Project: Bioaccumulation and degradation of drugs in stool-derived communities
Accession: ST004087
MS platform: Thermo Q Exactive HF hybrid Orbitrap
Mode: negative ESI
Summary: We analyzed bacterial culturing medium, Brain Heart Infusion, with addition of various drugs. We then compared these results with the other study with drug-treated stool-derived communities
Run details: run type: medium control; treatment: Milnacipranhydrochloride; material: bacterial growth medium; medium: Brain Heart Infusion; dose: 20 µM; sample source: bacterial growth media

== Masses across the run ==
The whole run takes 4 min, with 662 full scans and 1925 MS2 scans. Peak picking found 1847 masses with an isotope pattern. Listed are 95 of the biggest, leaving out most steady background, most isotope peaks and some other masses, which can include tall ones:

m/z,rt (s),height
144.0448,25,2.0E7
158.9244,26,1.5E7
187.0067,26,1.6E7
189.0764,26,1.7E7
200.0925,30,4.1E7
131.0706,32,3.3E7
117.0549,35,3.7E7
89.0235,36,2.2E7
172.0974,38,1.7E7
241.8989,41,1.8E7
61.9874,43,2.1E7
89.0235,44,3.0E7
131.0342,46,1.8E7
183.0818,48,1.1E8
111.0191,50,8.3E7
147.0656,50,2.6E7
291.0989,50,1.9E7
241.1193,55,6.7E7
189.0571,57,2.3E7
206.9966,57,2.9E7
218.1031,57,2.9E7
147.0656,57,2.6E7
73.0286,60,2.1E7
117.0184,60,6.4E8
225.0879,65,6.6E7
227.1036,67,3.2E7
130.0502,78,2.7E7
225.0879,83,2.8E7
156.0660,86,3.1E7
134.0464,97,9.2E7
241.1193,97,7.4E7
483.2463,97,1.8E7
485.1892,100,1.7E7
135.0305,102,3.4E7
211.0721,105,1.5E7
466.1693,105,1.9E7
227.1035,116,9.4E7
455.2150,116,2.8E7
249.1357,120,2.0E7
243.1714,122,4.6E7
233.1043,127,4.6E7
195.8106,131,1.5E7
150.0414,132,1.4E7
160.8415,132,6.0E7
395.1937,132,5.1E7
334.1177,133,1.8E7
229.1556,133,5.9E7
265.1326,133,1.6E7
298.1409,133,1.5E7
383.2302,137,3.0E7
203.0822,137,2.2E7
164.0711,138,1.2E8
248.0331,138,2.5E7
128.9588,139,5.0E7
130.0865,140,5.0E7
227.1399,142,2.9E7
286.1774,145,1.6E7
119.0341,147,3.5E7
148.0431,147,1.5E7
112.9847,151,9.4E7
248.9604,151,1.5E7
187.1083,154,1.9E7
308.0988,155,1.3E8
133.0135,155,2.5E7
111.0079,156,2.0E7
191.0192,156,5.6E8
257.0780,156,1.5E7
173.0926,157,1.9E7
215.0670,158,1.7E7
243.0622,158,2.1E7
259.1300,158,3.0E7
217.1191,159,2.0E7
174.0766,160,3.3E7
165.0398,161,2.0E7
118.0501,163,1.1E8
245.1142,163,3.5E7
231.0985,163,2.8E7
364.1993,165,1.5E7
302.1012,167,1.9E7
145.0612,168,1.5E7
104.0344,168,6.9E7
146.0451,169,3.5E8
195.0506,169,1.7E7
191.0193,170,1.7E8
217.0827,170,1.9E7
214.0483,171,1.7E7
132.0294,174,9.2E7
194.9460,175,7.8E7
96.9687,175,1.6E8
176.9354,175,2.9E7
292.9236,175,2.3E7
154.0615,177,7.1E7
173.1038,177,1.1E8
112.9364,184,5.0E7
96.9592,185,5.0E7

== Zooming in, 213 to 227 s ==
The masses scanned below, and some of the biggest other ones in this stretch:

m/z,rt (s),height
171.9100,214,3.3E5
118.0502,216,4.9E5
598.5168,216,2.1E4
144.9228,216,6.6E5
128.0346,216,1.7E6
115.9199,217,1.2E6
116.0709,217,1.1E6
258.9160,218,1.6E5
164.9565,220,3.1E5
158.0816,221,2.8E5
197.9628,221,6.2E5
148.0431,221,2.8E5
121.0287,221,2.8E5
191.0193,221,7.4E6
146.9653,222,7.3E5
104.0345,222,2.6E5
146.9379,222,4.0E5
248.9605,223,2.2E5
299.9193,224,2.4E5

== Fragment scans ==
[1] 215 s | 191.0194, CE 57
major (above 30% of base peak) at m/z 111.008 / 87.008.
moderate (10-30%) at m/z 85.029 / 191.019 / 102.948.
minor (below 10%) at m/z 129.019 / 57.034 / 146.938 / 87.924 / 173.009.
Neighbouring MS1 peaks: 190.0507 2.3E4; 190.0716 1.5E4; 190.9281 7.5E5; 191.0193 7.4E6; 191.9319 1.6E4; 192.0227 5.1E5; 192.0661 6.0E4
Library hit: Citric acid; C6H8O7; [M-H]-; O=C(O)CC(O)(CC(=O)O)C(=O)O. Stereochemistry is not determined.
Peaks: 57.034 C3H5O- | 85.029 C4H5O2- | 87.008 C3H3O3- | 111.008 C5H3O3- loss of CH4O4 | 129.019 C5H5O4- loss of CH2O3 | 173.009 C6H5O6- loss of H2O | 191.019 precursor

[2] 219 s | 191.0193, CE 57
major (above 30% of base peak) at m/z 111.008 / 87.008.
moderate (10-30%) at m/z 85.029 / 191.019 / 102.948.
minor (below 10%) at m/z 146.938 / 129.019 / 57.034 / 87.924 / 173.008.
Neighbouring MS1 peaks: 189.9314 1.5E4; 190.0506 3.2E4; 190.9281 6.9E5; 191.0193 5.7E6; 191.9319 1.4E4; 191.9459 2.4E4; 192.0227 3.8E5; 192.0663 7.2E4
C6H8O7, seen as [M-H]-. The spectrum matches Citric acid, O=C(O)CC(O)(CC(=O)O)C(=O)O (MSI level 2). Regioisomers cannot be ruled out by MS2.
Peaks: 57.034 C3H5O- | 85.029 C4H5O2- | 87.008 C3H3O3- | 111.008 C5H3O3- loss of CH4O4 | 129.019 C5H5O4- loss of CH2O3 | 173.008 C6H5O6- loss of H2O | 191.019 precursor

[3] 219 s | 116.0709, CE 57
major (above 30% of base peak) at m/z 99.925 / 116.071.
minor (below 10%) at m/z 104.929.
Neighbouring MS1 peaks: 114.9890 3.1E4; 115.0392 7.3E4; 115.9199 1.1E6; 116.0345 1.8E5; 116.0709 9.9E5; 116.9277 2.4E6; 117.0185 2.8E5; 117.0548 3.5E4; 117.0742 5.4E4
Composition C5H10NO2-; not identified further. This scan alone may not settle the call. The spectrum may be mixed.

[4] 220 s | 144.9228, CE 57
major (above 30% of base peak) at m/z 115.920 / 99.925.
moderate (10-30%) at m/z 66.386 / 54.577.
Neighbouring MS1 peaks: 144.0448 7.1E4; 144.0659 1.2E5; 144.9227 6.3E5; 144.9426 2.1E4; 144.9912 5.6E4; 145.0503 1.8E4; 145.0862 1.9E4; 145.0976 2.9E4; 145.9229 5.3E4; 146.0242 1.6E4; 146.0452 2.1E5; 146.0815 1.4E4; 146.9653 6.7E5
Likely inorganic or metal-containing ion. Confidence 0.80.

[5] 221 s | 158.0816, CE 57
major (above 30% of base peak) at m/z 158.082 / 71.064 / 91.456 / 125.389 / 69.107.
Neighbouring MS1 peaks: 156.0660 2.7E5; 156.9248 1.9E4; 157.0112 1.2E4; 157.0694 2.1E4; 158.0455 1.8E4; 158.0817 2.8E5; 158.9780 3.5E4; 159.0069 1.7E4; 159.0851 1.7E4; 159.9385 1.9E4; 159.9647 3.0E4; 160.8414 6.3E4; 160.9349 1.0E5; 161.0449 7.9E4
Best ion formula, uncertain: C7H12NO3-. This scan alone may not settle the call. Some main peaks are unassigned, so the spectrum may be mixed.

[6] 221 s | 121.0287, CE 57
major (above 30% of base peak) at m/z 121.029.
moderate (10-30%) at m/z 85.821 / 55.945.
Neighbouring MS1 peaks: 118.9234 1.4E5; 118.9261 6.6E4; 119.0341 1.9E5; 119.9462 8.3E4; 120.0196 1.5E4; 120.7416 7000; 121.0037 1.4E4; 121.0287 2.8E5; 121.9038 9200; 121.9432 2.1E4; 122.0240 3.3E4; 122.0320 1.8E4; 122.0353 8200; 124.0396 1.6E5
Best ion formula, uncertain: C7H5O2-. May be an in-source fragment.

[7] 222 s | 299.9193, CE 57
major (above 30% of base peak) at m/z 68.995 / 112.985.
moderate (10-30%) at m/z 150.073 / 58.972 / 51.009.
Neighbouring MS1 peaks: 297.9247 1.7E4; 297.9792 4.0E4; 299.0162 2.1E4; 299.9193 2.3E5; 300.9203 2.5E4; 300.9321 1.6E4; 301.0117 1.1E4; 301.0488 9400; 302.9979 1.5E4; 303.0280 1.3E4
Likely inorganic or metal-containing ion. This scan alone may not settle the call. Confidence 0.78.

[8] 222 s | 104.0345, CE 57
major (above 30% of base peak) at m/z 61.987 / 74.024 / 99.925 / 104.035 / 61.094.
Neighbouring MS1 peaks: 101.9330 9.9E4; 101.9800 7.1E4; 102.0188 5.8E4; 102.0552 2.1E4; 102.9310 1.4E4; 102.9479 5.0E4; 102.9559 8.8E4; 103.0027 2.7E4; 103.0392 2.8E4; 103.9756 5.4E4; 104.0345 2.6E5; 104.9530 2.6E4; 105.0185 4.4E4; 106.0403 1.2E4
Composition C3H6NO3-; not identified further. Confidence 0.92.
Peaks: 74.024 C2H4NO2- loss of CH2O | 104.035 precursor

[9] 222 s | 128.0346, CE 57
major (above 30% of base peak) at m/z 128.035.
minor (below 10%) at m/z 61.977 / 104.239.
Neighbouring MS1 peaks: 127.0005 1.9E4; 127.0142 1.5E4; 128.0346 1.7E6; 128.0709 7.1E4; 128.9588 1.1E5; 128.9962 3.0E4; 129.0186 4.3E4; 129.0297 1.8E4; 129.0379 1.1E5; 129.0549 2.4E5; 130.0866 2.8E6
Best ion formula, uncertain: C5H6NO3-. This scan alone may not settle the call.

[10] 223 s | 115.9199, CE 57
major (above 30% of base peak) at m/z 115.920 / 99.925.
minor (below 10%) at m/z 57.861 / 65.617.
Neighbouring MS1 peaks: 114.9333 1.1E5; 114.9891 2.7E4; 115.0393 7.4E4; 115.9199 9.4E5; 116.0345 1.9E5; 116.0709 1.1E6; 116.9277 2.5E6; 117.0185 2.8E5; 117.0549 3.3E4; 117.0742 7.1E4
Likely inorganic or metal-containing ion. This scan alone may not settle the call. Confidence 0.78. The spectrum may be mixed.

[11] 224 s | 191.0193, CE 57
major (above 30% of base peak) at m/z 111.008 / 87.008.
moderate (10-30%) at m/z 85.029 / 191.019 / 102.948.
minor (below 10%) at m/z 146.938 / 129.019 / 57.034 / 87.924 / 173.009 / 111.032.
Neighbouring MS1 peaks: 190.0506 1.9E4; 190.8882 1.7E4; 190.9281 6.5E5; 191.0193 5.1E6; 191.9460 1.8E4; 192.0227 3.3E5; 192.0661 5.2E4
Putatively Citric acid (C6H8O7, [M-H]-): O=C(O)CC(O)(CC(=O)O)C(=O)O.
Peaks: 57.034 C3H5O- | 85.029 C4H5O2- | 87.008 C3H3O3- | 111.008 C5H3O3- loss of CH4O4 | 129.019 C5H5O4- loss of CH2O3 | 173.009 C6H5O6- loss of H2O | 191.019 precursor

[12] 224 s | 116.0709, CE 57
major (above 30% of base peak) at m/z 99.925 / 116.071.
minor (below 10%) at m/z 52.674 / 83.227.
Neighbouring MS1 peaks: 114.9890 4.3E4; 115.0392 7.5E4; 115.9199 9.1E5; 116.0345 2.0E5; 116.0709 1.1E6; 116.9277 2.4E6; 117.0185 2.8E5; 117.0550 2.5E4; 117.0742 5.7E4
Composition C5H10NO2-; not identified further. This scan alone may not settle the call. The spectrum may be mixed.

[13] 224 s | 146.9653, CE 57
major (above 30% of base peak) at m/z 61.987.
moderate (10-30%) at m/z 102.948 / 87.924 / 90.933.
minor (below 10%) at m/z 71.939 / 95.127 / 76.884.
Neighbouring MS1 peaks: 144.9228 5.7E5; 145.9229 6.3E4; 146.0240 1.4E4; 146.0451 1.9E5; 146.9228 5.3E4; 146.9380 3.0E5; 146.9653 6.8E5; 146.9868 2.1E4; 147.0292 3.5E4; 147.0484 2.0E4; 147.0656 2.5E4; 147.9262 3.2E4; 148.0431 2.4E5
Likely inorganic or metal-containing ion. This scan alone may not settle the call. Confidence 0.78.

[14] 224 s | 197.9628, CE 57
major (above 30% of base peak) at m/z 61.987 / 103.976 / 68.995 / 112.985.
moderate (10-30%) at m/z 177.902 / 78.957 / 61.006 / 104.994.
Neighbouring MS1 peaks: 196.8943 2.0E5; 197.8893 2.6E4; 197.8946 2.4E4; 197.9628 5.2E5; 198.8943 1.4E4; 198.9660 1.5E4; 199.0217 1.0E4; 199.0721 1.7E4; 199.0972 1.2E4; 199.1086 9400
Probably not a sample metabolite as such: salt cluster ion, C2NO5F3Na-. Confidence 0.97.

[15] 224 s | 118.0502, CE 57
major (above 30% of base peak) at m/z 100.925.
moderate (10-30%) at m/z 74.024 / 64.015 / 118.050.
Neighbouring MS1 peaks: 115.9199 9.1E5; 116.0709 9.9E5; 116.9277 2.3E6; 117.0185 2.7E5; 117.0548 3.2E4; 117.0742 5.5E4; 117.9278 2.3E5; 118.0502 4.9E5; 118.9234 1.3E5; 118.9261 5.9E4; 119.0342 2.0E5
Best ion formula, uncertain: C4H8NO3-.

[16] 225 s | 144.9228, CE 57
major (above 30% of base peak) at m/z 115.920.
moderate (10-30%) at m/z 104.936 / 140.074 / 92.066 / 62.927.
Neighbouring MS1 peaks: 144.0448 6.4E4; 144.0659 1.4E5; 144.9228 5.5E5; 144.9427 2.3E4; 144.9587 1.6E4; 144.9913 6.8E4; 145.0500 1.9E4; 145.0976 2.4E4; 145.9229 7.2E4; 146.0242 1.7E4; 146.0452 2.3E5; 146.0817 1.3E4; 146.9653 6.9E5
Likely inorganic or metal-containing ion. Confidence 0.65.

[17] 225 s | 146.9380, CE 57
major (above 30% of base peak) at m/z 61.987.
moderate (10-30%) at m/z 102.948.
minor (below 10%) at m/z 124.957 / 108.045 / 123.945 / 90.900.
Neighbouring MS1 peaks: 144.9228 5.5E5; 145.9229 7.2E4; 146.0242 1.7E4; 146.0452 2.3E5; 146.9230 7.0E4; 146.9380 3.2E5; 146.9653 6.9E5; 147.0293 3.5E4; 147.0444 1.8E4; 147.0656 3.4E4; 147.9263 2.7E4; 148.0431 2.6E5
Likely inorganic or metal-containing ion. This scan alone may not settle the call. Confidence 0.78. The spectrum may be mixed.

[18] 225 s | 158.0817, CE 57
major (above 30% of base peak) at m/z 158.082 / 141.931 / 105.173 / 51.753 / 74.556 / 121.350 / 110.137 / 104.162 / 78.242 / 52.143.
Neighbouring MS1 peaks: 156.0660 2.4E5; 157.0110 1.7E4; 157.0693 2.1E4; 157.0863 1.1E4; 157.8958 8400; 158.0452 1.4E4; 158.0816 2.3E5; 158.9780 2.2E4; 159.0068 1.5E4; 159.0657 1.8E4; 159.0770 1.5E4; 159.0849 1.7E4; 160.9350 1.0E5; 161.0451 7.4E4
Best ion formula, uncertain: C7H12NO3-. This scan alone may not settle the call. Some main peaks are unassigned, so the spectrum may be mixed.

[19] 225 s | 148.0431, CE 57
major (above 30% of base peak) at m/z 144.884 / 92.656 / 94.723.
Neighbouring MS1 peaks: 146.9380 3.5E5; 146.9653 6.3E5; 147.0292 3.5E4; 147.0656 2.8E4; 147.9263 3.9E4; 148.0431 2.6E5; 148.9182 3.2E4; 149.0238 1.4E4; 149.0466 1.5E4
Best ion formula, uncertain: C5H8NO4-. What was isolated is the M+2 isotope of that ion.

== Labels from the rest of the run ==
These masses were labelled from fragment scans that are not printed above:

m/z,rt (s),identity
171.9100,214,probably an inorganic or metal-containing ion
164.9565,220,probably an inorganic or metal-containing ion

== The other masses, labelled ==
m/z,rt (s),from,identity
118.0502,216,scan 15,tentatively C4H8NO3-
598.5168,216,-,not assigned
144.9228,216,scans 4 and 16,probably an inorganic or metal-containing ion
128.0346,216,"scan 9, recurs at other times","tentatively C5H6NO3- (perhaps background, or a peak's tail)"
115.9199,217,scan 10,probably an inorganic or metal-containing ion
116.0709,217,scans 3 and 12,probably C5H10NO2- (the spectrum may be mixed)
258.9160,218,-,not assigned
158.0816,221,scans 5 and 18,tentatively C7H12NO3- (the spectrum may be mixed)
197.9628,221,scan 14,probably a salt cluster ion
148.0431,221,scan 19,perhaps an isotope peak of C5H8NO4-
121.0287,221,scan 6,tentatively C7H5O2-
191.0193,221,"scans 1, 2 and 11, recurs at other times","putatively Citric acid, C6H8O7 [M-H]- (perhaps background, or a peak's tail)"
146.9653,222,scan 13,probably an inorganic or metal-containing ion
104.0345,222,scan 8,C3H6NO3-
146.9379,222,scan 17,probably an inorganic or metal-containing ion
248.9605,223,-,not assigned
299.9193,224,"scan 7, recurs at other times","probably an inorganic or metal-containing ion (perhaps background, or a peak's tail)"